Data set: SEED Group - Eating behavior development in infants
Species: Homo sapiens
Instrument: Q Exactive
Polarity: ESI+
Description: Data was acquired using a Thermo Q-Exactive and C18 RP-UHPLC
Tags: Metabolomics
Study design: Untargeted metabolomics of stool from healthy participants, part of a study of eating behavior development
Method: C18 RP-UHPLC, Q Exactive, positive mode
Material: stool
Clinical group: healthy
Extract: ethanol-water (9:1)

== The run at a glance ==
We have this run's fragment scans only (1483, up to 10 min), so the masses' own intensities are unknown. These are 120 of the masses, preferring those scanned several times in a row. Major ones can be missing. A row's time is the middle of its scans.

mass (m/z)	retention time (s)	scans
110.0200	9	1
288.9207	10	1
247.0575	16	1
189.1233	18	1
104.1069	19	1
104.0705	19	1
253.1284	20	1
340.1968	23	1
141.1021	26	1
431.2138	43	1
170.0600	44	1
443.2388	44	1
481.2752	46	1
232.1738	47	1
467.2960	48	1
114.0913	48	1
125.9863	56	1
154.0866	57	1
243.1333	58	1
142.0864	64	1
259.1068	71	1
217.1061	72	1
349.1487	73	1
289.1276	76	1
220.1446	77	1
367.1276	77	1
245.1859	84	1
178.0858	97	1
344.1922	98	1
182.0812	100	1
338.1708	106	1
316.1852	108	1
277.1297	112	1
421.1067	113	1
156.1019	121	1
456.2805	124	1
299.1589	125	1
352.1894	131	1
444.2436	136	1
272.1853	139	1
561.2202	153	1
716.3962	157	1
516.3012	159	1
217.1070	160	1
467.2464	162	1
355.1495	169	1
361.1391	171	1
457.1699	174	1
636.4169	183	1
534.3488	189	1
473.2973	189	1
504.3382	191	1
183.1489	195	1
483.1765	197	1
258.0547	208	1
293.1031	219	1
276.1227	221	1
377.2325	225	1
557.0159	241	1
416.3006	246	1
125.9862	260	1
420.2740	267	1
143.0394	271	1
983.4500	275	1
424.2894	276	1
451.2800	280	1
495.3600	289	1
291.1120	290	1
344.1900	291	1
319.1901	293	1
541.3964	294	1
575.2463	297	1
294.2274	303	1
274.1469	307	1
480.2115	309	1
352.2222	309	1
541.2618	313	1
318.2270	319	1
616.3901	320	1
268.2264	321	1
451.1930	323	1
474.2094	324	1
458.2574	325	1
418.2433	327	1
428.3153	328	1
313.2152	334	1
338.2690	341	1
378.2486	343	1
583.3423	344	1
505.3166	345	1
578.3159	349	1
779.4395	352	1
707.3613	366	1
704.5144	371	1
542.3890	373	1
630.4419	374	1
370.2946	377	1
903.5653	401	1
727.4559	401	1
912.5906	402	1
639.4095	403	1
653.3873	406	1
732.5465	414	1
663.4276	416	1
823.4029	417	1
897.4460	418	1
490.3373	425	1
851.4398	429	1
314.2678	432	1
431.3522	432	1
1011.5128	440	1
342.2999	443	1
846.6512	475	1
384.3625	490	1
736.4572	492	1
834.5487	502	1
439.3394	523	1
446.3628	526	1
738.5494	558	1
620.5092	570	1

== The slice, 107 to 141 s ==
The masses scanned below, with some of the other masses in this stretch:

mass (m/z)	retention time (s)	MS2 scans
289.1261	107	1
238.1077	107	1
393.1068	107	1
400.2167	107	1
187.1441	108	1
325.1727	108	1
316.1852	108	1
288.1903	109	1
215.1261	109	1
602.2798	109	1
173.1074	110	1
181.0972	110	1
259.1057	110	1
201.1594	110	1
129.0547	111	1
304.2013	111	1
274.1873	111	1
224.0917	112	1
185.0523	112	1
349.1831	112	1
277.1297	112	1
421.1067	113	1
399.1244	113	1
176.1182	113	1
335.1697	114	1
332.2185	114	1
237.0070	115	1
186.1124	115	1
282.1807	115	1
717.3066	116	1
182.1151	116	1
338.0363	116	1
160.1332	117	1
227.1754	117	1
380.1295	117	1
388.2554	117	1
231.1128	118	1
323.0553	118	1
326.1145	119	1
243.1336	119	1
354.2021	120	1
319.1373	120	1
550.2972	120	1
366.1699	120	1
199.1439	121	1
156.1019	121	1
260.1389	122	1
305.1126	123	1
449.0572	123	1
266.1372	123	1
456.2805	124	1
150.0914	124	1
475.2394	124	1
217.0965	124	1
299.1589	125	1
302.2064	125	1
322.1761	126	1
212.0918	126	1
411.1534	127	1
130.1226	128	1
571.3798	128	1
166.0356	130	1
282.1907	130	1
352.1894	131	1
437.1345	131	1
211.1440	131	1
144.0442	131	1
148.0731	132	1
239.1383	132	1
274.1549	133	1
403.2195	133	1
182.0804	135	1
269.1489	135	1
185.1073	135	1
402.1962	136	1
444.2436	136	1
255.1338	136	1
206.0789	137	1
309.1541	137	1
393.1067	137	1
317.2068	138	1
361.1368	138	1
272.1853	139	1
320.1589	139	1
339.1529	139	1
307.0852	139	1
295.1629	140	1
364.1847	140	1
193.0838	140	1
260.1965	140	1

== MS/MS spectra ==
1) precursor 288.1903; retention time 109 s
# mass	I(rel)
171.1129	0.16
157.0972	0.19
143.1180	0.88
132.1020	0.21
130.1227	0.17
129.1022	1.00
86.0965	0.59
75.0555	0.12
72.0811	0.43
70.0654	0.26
Likely formula C13H25N3O4 ([M+H]+, ion C13H26N3O4+).
Chance of each structure for C13H25N3O4 [M+H]+: Gly-Ile-Val, CCC(C)C(NC(=O)CN)C(=O)NC(C(=O)O)C(C)C (0.07) | Gly-Val-Ile, CCC(C)C(NC(=O)C(NC(=O)CN)C(C)C)C(=O)O (0.06) | not listed (0.87)
Peak assignments: 70.0654 = C4H8N+ | 72.0811 = C4H10N+ | 75.0555 = C2H7N2O+ | 86.0965 = C5H12N+ | 129.1022 = C6H13N2O+ | 130.1227 = C7H16NO+ | 132.1020 = C6H14NO2+ | 143.1180 = C7H15N2O+ | 157.0972 = C7H13N2O2+ | 171.1129 = C8H15N2O2+

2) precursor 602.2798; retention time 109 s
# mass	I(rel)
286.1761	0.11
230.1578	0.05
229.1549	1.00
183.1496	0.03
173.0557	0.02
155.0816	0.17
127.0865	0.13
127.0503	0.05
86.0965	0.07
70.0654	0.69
Ion formula C24H40N7O11+; adduct and structure open.
Peak assignments: 70.0654 = C4H8N+ | 86.0965 = C5H12N+ | 127.0503 = C5H7N2O2+ | 127.0865 = C6H11N2O+ | 155.0816 = C7H11N2O2+ | 229.1549 = C11H21N2O3+

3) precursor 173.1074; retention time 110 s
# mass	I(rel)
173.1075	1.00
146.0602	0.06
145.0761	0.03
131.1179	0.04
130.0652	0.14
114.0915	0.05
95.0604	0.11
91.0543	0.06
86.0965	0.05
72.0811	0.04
Ion formula C11H13N2+; adduct and structure open.

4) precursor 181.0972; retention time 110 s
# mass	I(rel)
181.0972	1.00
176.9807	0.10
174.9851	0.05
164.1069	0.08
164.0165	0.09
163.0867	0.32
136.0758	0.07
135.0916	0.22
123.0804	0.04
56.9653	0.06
Ion formula C9H13N2O2+; adduct and structure open.
Peak assignments: 123.0804 = C8H11O+ (CH2N2O lost) | 135.0916 = C8H11N2+ (CH2O2 lost) | 136.0758 = C8H10NO+ (CH3NO lost) | 163.0867 = C9H11N2O+ (H2O lost) | 181.0972 = C9H13N2O2+ precursor

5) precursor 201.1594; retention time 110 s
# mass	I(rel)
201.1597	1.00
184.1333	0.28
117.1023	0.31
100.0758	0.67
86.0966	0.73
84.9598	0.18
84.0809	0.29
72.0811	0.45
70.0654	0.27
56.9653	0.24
Likely formula C10H20N2O2 ([M+H]+, ion C10H21N2O2+).
Peak assignments: 70.0654 = C4H8N+ | 72.0811 = C4H10N+ | 84.0809 = C5H10N+ | 86.0966 = C5H12N+ | 100.0758 = C5H10NO+ | 117.1023 = C5H13N2O+ (C5H8O lost) | 184.1333 = C10H18NO2+ (NH3 lost) | 201.1597 = C10H21N2O2+ precursor

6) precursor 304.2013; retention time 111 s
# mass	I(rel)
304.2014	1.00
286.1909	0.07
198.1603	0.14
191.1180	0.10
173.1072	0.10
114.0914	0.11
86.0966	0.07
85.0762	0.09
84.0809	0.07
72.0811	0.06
Formula C17H25N3O2 ([M+H]+), rings plus double bonds: 7. No structure assigned.
Peak assignments: 72.0811 = C4H10N+ | 84.0809 = C5H10N+ | 85.0762 = C4H9N2+ | 86.0966 = C5H12N+ | 114.0914 = C6H12NO+ | 173.1072 = C11H13N2+ | 191.1180 = C11H15N2O+ | 198.1603 = C10H20N3O+ | 286.1909 = C17H24N3O+ (H2O lost) | 304.2014 = C17H26N3O2+ precursor

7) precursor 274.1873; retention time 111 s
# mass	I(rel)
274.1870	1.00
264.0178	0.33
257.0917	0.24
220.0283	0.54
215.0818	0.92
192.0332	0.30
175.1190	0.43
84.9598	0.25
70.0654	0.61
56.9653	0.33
Best ion formula, uncertain: C11H24N5O3+. Some main peaks are unassigned, so the spectrum may be mixed.

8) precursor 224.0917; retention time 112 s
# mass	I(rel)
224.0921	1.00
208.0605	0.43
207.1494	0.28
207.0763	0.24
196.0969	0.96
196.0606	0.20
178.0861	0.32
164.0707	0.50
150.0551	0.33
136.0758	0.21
Likely formula C11H13NO4 ([M+H]+, ion C11H14NO4+).
Peak assignments: 136.0758 = C8H10NO+ (C3H4O3 lost) | 150.0551 = C8H8NO2+ (C3H6O2 lost) | 164.0707 = C9H10NO2+ (C2H4O2 lost) | 178.0861 = C10H12NO2+ (CH2O2 lost) | 196.0606 = C9H10NO4+ (C2H4 lost) | 196.0969 = C10H14NO3+ (CO lost) | 208.0605 = C10H10NO4+ (CH4 lost) | 224.0921 = C11H14NO4+ precursor

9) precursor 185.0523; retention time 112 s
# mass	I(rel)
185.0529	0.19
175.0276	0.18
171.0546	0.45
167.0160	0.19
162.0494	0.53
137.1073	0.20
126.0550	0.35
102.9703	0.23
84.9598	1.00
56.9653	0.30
Fragments with one fitting formula: 126.0550 C6H8NO2+. No confident formula. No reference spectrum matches.

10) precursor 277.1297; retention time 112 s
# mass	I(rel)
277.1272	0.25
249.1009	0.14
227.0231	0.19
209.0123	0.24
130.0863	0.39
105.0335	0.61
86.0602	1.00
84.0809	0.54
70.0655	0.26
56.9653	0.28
Candidate ion formulas, none certain: C13H17N4O3+, score 0.81. If right, neutral C13H16N4O3, [M+H]+. If C13H17N4O3+: assigned product ions: 130.0863 C6H12NO2+, 105.0335 C7H5O+, 86.0602 C4H8NO+, 84.0809 C5H10N+, 70.0655 C4H8N+. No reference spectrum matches.

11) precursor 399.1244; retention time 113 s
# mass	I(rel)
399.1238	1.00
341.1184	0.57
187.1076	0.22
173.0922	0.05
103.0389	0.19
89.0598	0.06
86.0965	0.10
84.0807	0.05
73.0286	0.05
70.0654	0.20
Fragments with one fitting formula: 173.0922 C7H13N2O3+, 103.0389 C4H7O3+, 89.0598 C4H9O2+, 86.0965 C5H12N+, 84.0807 C5H10N+, 73.0286 C3H5O2+, 70.0654 C4H8N+. No confident formula. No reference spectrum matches.

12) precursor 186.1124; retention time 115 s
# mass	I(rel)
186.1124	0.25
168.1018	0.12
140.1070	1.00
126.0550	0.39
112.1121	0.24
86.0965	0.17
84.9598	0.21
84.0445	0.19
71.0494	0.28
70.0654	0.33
Ion formula C9H16NO3+; adduct and structure open.
Peak assignments: 70.0654 = C4H8N+ | 71.0494 = C4H7O+ | 84.0445 = C4H6NO+ | 86.0965 = C5H12N+ | 112.1121 = C7H14N+ (C2H2O3 lost) | 126.0550 = C6H8NO2+ (C3H8O lost) | 140.1070 = C8H14NO+ (CH2O2 lost) | 168.1018 = C9H14NO2+ (H2O lost) | 186.1124 = C9H16NO3+ precursor

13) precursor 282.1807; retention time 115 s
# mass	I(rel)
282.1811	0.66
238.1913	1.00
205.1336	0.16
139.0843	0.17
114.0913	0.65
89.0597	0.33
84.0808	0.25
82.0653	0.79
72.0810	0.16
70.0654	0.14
C14H24N3O3+ fits the precursor's mass; [M+H]+ of C14H23N3O3. Structure not assigned.
Peak assignments: 70.0654 = C4H8N+ | 72.0810 = C4H10N+ | 82.0653 = C5H8N+ | 84.0808 = C5H10N+ | 114.0913 = C6H12NO+ | 205.1336 = C12H17N2O+ (C2H7NO2 lost) | 238.1913 = C13H24N3O+ (CO2 lost) | 282.1811 = C14H24N3O3+ precursor

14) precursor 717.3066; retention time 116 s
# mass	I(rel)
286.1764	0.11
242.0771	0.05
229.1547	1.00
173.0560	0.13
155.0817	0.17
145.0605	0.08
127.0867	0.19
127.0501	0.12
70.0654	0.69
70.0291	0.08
Fragments with one fitting formula: 155.0817 C7H11N2O2+, 145.0605 C5H9N2O3+, 127.0867 C6H11N2O+, 127.0501 C5H7N2O2+, 70.0654 C4H8N+, 70.0291 C3H4NO+. No confident formula. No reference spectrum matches.

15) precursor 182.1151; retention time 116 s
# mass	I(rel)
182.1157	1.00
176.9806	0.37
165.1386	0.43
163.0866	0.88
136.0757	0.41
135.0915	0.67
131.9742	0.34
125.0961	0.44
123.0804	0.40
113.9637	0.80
Ion formula C8H17NNaO2+; adduct and structure open. Another ion of the same compound would help confirm this.

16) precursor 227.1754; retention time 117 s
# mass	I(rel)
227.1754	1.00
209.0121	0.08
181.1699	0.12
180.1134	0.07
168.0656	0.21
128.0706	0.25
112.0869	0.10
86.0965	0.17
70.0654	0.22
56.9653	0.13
Ion formula C12H23N2O2+; adduct and structure open.
Peak assignments: 70.0654 = C4H8N+ | 86.0965 = C5H12N+ | 128.0706 = C6H10NO2+ (C6H13N lost) | 181.1699 = C11H21N2+ (CH2O2 lost) | 227.1754 = C12H23N2O2+ precursor

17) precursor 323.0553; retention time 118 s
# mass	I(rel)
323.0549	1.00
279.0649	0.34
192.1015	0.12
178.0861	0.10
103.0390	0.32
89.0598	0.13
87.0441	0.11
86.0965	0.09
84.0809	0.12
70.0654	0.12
Losses from the precursor: CO2 to 279.0649. Fragments with one fitting formula: 103.0390 C4H7O3+, 89.0598 C4H9O2+, 87.0441 C4H7O2+, 86.0965 C5H12N+, 84.0809 C5H10N+, 70.0654 C4H8N+. No confident formula. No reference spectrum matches.

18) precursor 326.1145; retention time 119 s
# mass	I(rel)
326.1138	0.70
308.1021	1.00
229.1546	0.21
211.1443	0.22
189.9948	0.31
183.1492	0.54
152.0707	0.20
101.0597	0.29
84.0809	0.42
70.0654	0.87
Fragments with one fitting formula: 152.0707 C8H10NO2+, 84.0809 C5H10N+, 70.0654 C4H8N+. No confident formula. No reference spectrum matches.

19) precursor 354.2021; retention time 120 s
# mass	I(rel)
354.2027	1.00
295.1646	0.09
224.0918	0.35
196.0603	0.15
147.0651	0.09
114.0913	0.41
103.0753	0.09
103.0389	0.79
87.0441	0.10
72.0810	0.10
Best ion formula, uncertain: C17H28N3O5+. The call may need more than this one scan.
Peak assignments: 72.0810 = C4H10N+ | 87.0441 = C4H7O2+ | 103.0389 = C4H7O3+ | 103.0753 = C5H11O2+ | 114.0913 = C6H12NO+ | 147.0651 = C6H11O4+ | 196.0603 = C9H10NO4+ | 224.0918 = C11H14NO4+ | 295.1646 = C15H23N2O4+ (C2H5NO lost) | 354.2027 = C17H28N3O5+ precursor

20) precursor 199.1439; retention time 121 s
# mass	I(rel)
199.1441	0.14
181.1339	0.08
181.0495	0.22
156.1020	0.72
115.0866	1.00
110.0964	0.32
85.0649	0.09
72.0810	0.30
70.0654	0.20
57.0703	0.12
Ion formula C10H19N2O2+; adduct and structure open.
Peak assignments: 57.0703 = C4H9+ | 70.0654 = C4H8N+ | 72.0810 = C4H10N+ | 85.0649 = C5H9O+ | 110.0964 = C7H12N+ (C3H7NO2 lost) | 115.0866 = C5H11N2O+ (C5H8O lost) | 156.1020 = C8H14NO2+ (C2H5N lost) | 181.1339 = C10H17N2O+ (H2O lost) | 199.1441 = C10H19N2O2+ precursor

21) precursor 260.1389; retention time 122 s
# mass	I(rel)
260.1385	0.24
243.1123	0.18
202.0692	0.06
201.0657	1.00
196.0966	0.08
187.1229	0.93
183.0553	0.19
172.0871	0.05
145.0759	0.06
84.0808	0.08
Likely formula C14H17N3O2 ([M+H]+, ion C14H18N3O2+).
Peak assignments: 84.0808 = C5H10N+ | 145.0759 = C9H9N2+ | 172.0871 = C10H10N3+ (C4H8O2 lost) | 183.0553 = C11H7N2O+ | 187.1229 = C12H15N2+ (C2H3NO2 lost) | 201.0657 = C11H9N2O2+ (C3H9N lost) | 243.1123 = C14H15N2O2+ (NH3 lost) | 260.1385 = C14H18N3O2+ precursor

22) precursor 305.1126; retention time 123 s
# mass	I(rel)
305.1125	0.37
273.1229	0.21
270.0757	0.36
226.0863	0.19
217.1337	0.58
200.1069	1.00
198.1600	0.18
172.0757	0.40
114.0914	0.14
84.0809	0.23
Best ion formula, uncertain: C15H17N2O5+.
Peak assignments: 84.0809 = C5H10N+ | 114.0914 = C6H12NO+ | 172.0757 = C11H10NO+ | 200.1069 = C13H14NO+ | 217.1337 = C13H17N2O+ (C2O4 lost) | 226.0863 = C14H12NO2+ (CH5NO3 lost) | 270.0757 = C15H12NO4+ (H2O + NH3 lost) | 305.1125 = C15H17N2O5+ precursor

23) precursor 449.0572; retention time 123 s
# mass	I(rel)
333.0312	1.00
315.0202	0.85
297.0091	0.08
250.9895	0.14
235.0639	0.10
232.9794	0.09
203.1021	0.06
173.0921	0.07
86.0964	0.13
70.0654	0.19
Fragments with one fitting formula: 173.0921 C7H13N2O3+, 86.0964 C5H12N+, 70.0654 C4H8N+. Candidate ion formulas, none certain: C21H18KN2O5S+, score 0.15. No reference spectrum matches.

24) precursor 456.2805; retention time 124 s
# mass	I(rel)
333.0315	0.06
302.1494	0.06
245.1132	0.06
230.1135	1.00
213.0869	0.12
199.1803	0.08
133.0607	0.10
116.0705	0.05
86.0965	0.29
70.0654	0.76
Likely formula C21H37N5O6 ([M+H]+, ion C21H38N5O6+). Likely class: Polypeptides.
Peak assignments: 70.0654 = C4H8N+ | 86.0965 = C5H12N+ | 116.0705 = C5H10NO2+ | 133.0607 = C4H9N2O3+ | 199.1803 = C11H23N2O+ | 213.0869 = C9H13N2O4+ | 230.1135 = C9H16N3O4+ | 245.1132 = C10H17N2O5+

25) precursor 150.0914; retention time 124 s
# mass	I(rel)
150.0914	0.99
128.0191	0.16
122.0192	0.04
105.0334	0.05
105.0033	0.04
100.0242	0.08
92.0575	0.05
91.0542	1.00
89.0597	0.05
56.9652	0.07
Ion formula C9H12NO+; adduct and structure open.
Peak assignments: 91.0542 = C7H7+ (C2H5NO lost) | 105.0334 = C7H5O+ (C2H7N lost) | 150.0914 = C9H12NO+ precursor

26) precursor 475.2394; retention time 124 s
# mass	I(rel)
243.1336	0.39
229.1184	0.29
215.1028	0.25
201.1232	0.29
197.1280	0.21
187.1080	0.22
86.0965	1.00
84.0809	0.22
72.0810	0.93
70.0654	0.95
Likely formula C20H34N4O9 ([M+H]+, ion C20H35N4O9+). Likely class: Polypeptides.
Peak assignments: 70.0654 = C4H8N+ | 72.0810 = C4H10N+ | 84.0809 = C5H10N+ | 86.0965 = C5H12N+ | 187.1080 = C8H15N2O3+ | 197.1280 = C10H17N2O2+ | 201.1232 = C9H17N2O3+ | 215.1028 = C9H15N2O4+ | 229.1184 = C10H17N2O4+ | 243.1336 = C11H19N2O4+

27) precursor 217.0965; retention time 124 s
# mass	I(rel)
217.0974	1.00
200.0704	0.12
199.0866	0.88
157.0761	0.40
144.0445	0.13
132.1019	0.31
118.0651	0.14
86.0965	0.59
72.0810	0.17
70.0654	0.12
Likely formula C12H12N2O2 ([M+H]+, ion C12H13N2O2+).
Peak assignments: 70.0654 = C4H8N+ | 118.0651 = C8H8N+ (C4H5NO2 lost) | 144.0445 = C9H6NO+ (C3H7NO lost) | 157.0761 = C10H9N2+ (C2H4O2 lost) | 199.0866 = C12H11N2O+ (H2O lost) | 200.0704 = C12H10NO2+ (NH3 lost) | 217.0974 = C12H13N2O2+ precursor

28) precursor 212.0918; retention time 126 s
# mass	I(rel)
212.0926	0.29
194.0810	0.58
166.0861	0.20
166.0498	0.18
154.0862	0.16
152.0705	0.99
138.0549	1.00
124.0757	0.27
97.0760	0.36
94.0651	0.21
Likely formula C10H13NO4 ([M+H]+, ion C10H14NO4+).
Chance of each structure for C10H13NO4 [M+H]+: 3-[4-(2-carboxyethyl)-1H-pyrrol-3-yl]propanoic acid, O=C(O)CCc1c[nH]cc1CCC(=O)O (0.21) | not listed (0.79)
Peak assignments: 94.0651 = C6H8N+ | 124.0757 = C7H10NO+ (C3H4O3 lost) | 138.0549 = C7H8NO2+ (C3H6O2 lost) | 152.0705 = C8H10NO2+ (C2H4O2 lost) | 154.0862 = C8H12NO2+ (C2H2O2 lost) | 166.0498 = C8H8NO3+ (C2H6O lost) | 166.0861 = C9H12NO2+ (CH2O2 lost) | 194.0810 = C10H12NO3+ (H2O lost) | 212.0926 = C10H14NO4+ precursor

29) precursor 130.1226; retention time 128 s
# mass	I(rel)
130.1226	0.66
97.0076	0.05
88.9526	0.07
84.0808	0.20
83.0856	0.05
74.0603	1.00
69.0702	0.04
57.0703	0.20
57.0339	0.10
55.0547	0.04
Likely formula C7H15NO ([M+H]+, ion C7H16NO+).
Chance of each structure for C7H15NO [M+H]+: N-butylpropanamide, CCCCNC(=O)CC (0.21) | not listed (0.79)
Peak assignments: 57.0339 = C3H5O+ (C4H11N lost) | 57.0703 = C4H9+ (C3H7NO lost) | 69.0702 = C5H9+ (C2H7NO lost) | 74.0603 = C3H8NO+ (C4H8 lost) | 83.0856 = C6H11+ (CH5NO lost) | 84.0808 = C5H10N+ (C2H6O lost) | 130.1226 = C7H16NO+ precursor

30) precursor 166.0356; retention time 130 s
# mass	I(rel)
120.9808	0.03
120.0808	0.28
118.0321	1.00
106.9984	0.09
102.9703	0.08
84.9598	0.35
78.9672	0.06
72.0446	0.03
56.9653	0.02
Likely formula C5H11NOS2 ([M+H]+, ion C5H12NOS2+).
Chance of each structure for C5H11NOS2 [M+H]+: N-[2-(methyldisulfanyl)ethyl]acetamide, CSSCCNC(C)=O (0.48) | not listed (0.52)
Peak assignments: 78.9672 = CH3S2+ (C4H9NO lost) | 106.9984 = C3H7S2+ (C2H5NO lost) | 118.0321 = C4H8NOS+ (CH4S lost)

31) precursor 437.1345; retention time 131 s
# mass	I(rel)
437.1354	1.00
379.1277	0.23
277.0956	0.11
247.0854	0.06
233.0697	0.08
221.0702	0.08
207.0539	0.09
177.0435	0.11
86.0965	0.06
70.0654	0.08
Likely metal adduct ion.

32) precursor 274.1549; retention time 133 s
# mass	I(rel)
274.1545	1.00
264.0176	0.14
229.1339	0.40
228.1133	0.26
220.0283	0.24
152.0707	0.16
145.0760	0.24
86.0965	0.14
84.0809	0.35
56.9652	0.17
Likely formula C15H19N3O2 ([M+H]+, ion C15H20N3O2+).
Peak assignments: 84.0809 = C5H10N+ | 86.0965 = C5H12N+ | 145.0760 = C9H9N2+ | 152.0707 = C8H10NO2+ | 228.1133 = C13H14N3O+ (C2H6O lost) | 229.1339 = C14H17N2O+ (CH3NO lost) | 274.1545 = C15H20N3O2+ precursor

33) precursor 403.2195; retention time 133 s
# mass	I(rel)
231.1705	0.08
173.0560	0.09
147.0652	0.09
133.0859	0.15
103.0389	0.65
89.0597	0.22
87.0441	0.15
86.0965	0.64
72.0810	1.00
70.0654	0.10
Fragments with one fitting formula: 103.0389 C4H7O3+, 89.0597 C4H9O2+, 87.0441 C4H7O2+, 86.0965 C5H12N+, 72.0810 C4H10N+, 70.0654 C4H8N+. No confident formula. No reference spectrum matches.

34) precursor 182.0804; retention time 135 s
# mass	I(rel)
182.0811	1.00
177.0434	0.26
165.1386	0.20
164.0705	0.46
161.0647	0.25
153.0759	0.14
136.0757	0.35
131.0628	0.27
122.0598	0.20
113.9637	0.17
Best ion formula, uncertain: C9H12NO3+.

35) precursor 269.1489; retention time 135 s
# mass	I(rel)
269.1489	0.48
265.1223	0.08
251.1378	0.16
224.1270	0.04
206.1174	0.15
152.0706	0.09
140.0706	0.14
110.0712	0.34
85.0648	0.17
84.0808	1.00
Best ion formula, uncertain: C13H21N2O4+. Likely class: Carboxylic acids and derivatives.
Peak assignments: 84.0808 = C5H10N+ | 85.0648 = C5H9O+ | 140.0706 = C7H10NO2+ | 152.0706 = C8H10NO2+ | 206.1174 = C12H16NO2+ (CH5NO2 lost) | 224.1270 = C12H18NO3+ (CH3NO lost) | 251.1378 = C13H19N2O3+ (H2O lost) | 269.1489 = C13H21N2O4+ precursor

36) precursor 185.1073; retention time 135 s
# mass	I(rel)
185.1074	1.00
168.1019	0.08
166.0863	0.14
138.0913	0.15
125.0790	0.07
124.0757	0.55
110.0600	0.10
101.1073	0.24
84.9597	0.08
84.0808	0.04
No confident formula. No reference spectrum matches.

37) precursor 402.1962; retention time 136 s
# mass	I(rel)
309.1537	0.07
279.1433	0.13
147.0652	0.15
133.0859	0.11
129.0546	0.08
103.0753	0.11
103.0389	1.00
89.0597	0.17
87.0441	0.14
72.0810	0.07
Candidate ion formulas, none certain: C15H32NO11+, score 0.74. If C15H32NO11+: assigned ions: 309.1537 C13H25O8+, 279.1433 C12H23O7+, 147.0652 C6H11O4+, 129.0546 C6H9O3+, 103.0753 C5H11O2+, 103.0389 C4H7O3+, 89.0597 C4H9O2+, 87.0441 C4H7O2+. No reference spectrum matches.

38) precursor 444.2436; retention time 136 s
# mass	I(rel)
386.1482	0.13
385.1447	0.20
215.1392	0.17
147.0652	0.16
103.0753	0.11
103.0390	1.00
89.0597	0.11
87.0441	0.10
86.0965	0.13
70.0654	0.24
Ion formula C18H38NO11+; adduct and structure open. Likely class: Carboxylic acids and derivatives.
Peak assignments: 87.0441 = C4H7O2+ | 89.0597 = C4H9O2+ | 103.0390 = C4H7O3+ | 103.0753 = C5H11O2+ | 147.0652 = C6H11O4+

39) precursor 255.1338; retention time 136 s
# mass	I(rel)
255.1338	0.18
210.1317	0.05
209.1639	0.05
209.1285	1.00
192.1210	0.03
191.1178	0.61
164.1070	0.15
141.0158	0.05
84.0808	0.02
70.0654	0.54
Likely formula C12H18N2O4 ([M+H]+, ion C12H19N2O4+).
Peak assignments: 70.0654 = C4H8N+ | 164.1070 = C10H14NO+ (C2H5NO3 lost) | 191.1178 = C11H15N2O+ (CH2O2 + H2O lost) | 209.1285 = C11H17N2O2+ (CH2O2 lost) | 255.1338 = C12H19N2O4+ precursor

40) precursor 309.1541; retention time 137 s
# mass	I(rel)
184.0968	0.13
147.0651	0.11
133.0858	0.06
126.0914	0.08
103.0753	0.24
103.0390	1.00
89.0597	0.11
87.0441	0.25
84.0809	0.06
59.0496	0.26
Best ion formula, uncertain: C13H25O8+.
Peak assignments: 59.0496 = C3H7O+ | 87.0441 = C4H7O2+ | 89.0597 = C4H9O2+ | 103.0390 = C4H7O3+ | 103.0753 = C5H11O2+ | 147.0651 = C6H11O4+

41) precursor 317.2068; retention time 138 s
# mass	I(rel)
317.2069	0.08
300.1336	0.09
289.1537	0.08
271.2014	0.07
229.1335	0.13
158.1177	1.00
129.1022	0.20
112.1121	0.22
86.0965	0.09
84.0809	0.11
Likely formula C15H28N2O5 ([M+H]+, ion C15H29N2O5+).
Peak assignments: 84.0809 = C5H10N+ | 86.0965 = C5H12N+ | 112.1121 = C7H14N+ | 129.1022 = C6H13N2O+ | 158.1177 = C8H16NO2+ | 229.1335 = C14H17N2O+ | 271.2014 = C14H27N2O3+ (CH2O2 lost) | 317.2069 = C15H29N2O5+ precursor

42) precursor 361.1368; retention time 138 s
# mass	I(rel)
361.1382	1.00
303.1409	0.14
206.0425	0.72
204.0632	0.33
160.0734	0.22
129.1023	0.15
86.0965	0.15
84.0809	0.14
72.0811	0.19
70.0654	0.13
Fragments with one fitting formula: 129.1023 C6H13N2O+, 86.0965 C5H12N+, 84.0809 C5H10N+, 72.0811 C4H10N+, 70.0654 C4H8N+. No confident formula. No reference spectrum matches.

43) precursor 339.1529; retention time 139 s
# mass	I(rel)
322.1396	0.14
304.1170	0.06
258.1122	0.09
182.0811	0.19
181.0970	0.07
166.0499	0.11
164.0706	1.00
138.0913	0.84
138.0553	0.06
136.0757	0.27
Fragments with one fitting formula: 138.0913 C8H12NO+, 138.0553 C7H8NO2+, 136.0757 C8H10NO+. No confident formula. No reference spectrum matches.

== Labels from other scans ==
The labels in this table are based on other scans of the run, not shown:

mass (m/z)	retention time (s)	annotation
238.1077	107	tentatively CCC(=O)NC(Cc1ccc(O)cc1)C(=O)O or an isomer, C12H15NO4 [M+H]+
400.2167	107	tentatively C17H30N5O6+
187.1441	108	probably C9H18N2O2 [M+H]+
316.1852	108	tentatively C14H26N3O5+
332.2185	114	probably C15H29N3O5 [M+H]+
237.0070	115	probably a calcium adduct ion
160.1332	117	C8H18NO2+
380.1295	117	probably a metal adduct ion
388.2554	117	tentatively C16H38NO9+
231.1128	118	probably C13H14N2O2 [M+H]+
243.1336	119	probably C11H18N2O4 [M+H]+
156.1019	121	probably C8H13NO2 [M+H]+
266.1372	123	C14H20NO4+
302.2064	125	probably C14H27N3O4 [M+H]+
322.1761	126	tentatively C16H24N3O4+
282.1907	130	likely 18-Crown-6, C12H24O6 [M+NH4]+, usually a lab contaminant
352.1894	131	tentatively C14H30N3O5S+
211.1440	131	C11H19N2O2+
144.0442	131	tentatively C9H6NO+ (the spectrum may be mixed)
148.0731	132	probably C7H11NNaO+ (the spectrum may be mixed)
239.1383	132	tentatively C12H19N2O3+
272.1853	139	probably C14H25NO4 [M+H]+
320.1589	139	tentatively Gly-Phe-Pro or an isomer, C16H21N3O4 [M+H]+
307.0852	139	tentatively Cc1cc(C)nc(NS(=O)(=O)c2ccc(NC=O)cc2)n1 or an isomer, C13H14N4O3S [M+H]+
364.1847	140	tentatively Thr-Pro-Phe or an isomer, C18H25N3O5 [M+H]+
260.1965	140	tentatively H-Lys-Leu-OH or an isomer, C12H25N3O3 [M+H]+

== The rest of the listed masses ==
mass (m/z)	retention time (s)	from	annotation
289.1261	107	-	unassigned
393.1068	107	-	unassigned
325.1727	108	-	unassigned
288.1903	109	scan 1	probably C13H25N3O4 [M+H]+
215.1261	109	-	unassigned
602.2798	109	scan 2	C24H40N7O11+
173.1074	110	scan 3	probably C11H13N2+
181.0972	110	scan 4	C9H13N2O2+
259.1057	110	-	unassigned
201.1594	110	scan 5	probably C10H20N2O2 [M+H]+
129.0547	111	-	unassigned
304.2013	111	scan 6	probably C17H25N3O2 [M+H]+
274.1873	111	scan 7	tentatively C11H24N5O3+ (the spectrum may be mixed)
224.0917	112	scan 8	probably C11H13NO4 [M+H]+
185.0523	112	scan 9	unassigned
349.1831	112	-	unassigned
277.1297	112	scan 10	unassigned
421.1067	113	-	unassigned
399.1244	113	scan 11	unassigned
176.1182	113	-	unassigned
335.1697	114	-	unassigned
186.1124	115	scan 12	C9H16NO3+
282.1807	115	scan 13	probably C14H23N3O3 [M+H]+
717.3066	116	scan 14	unassigned
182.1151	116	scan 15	probably C8H17NNaO2+
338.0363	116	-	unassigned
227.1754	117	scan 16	C12H23N2O2+
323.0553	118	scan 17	unassigned
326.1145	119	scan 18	unassigned
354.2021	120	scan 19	tentatively C17H28N3O5+
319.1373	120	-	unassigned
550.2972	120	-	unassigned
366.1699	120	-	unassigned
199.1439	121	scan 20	C10H19N2O2+
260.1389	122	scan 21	probably C14H17N3O2 [M+H]+
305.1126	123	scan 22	tentatively C15H17N2O5+
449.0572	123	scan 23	unassigned
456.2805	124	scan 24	probably C21H37N5O6 [M+H]+
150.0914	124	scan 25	C9H12NO+
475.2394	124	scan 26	probably C20H34N4O9 [M+H]+
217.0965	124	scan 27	probably C12H12N2O2 [M+H]+
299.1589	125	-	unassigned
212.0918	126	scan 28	probably C10H13NO4 [M+H]+
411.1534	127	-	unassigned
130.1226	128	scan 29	probably C7H15NO [M+H]+
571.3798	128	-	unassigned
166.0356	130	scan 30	probably C5H11NOS2 [M+H]+
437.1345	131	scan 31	probably a metal adduct ion
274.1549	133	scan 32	probably C15H19N3O2 [M+H]+
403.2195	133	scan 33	unassigned
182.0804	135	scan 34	tentatively C9H12NO3+
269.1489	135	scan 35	tentatively C13H21N2O4+
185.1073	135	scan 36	unassigned
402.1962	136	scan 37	unassigned
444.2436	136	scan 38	C18H38NO11+
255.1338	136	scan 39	probably C12H18N2O4 [M+H]+
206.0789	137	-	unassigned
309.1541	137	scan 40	tentatively C13H25O8+
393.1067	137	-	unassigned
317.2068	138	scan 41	probably C15H28N2O5 [M+H]+
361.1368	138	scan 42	unassigned
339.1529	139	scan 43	unassigned
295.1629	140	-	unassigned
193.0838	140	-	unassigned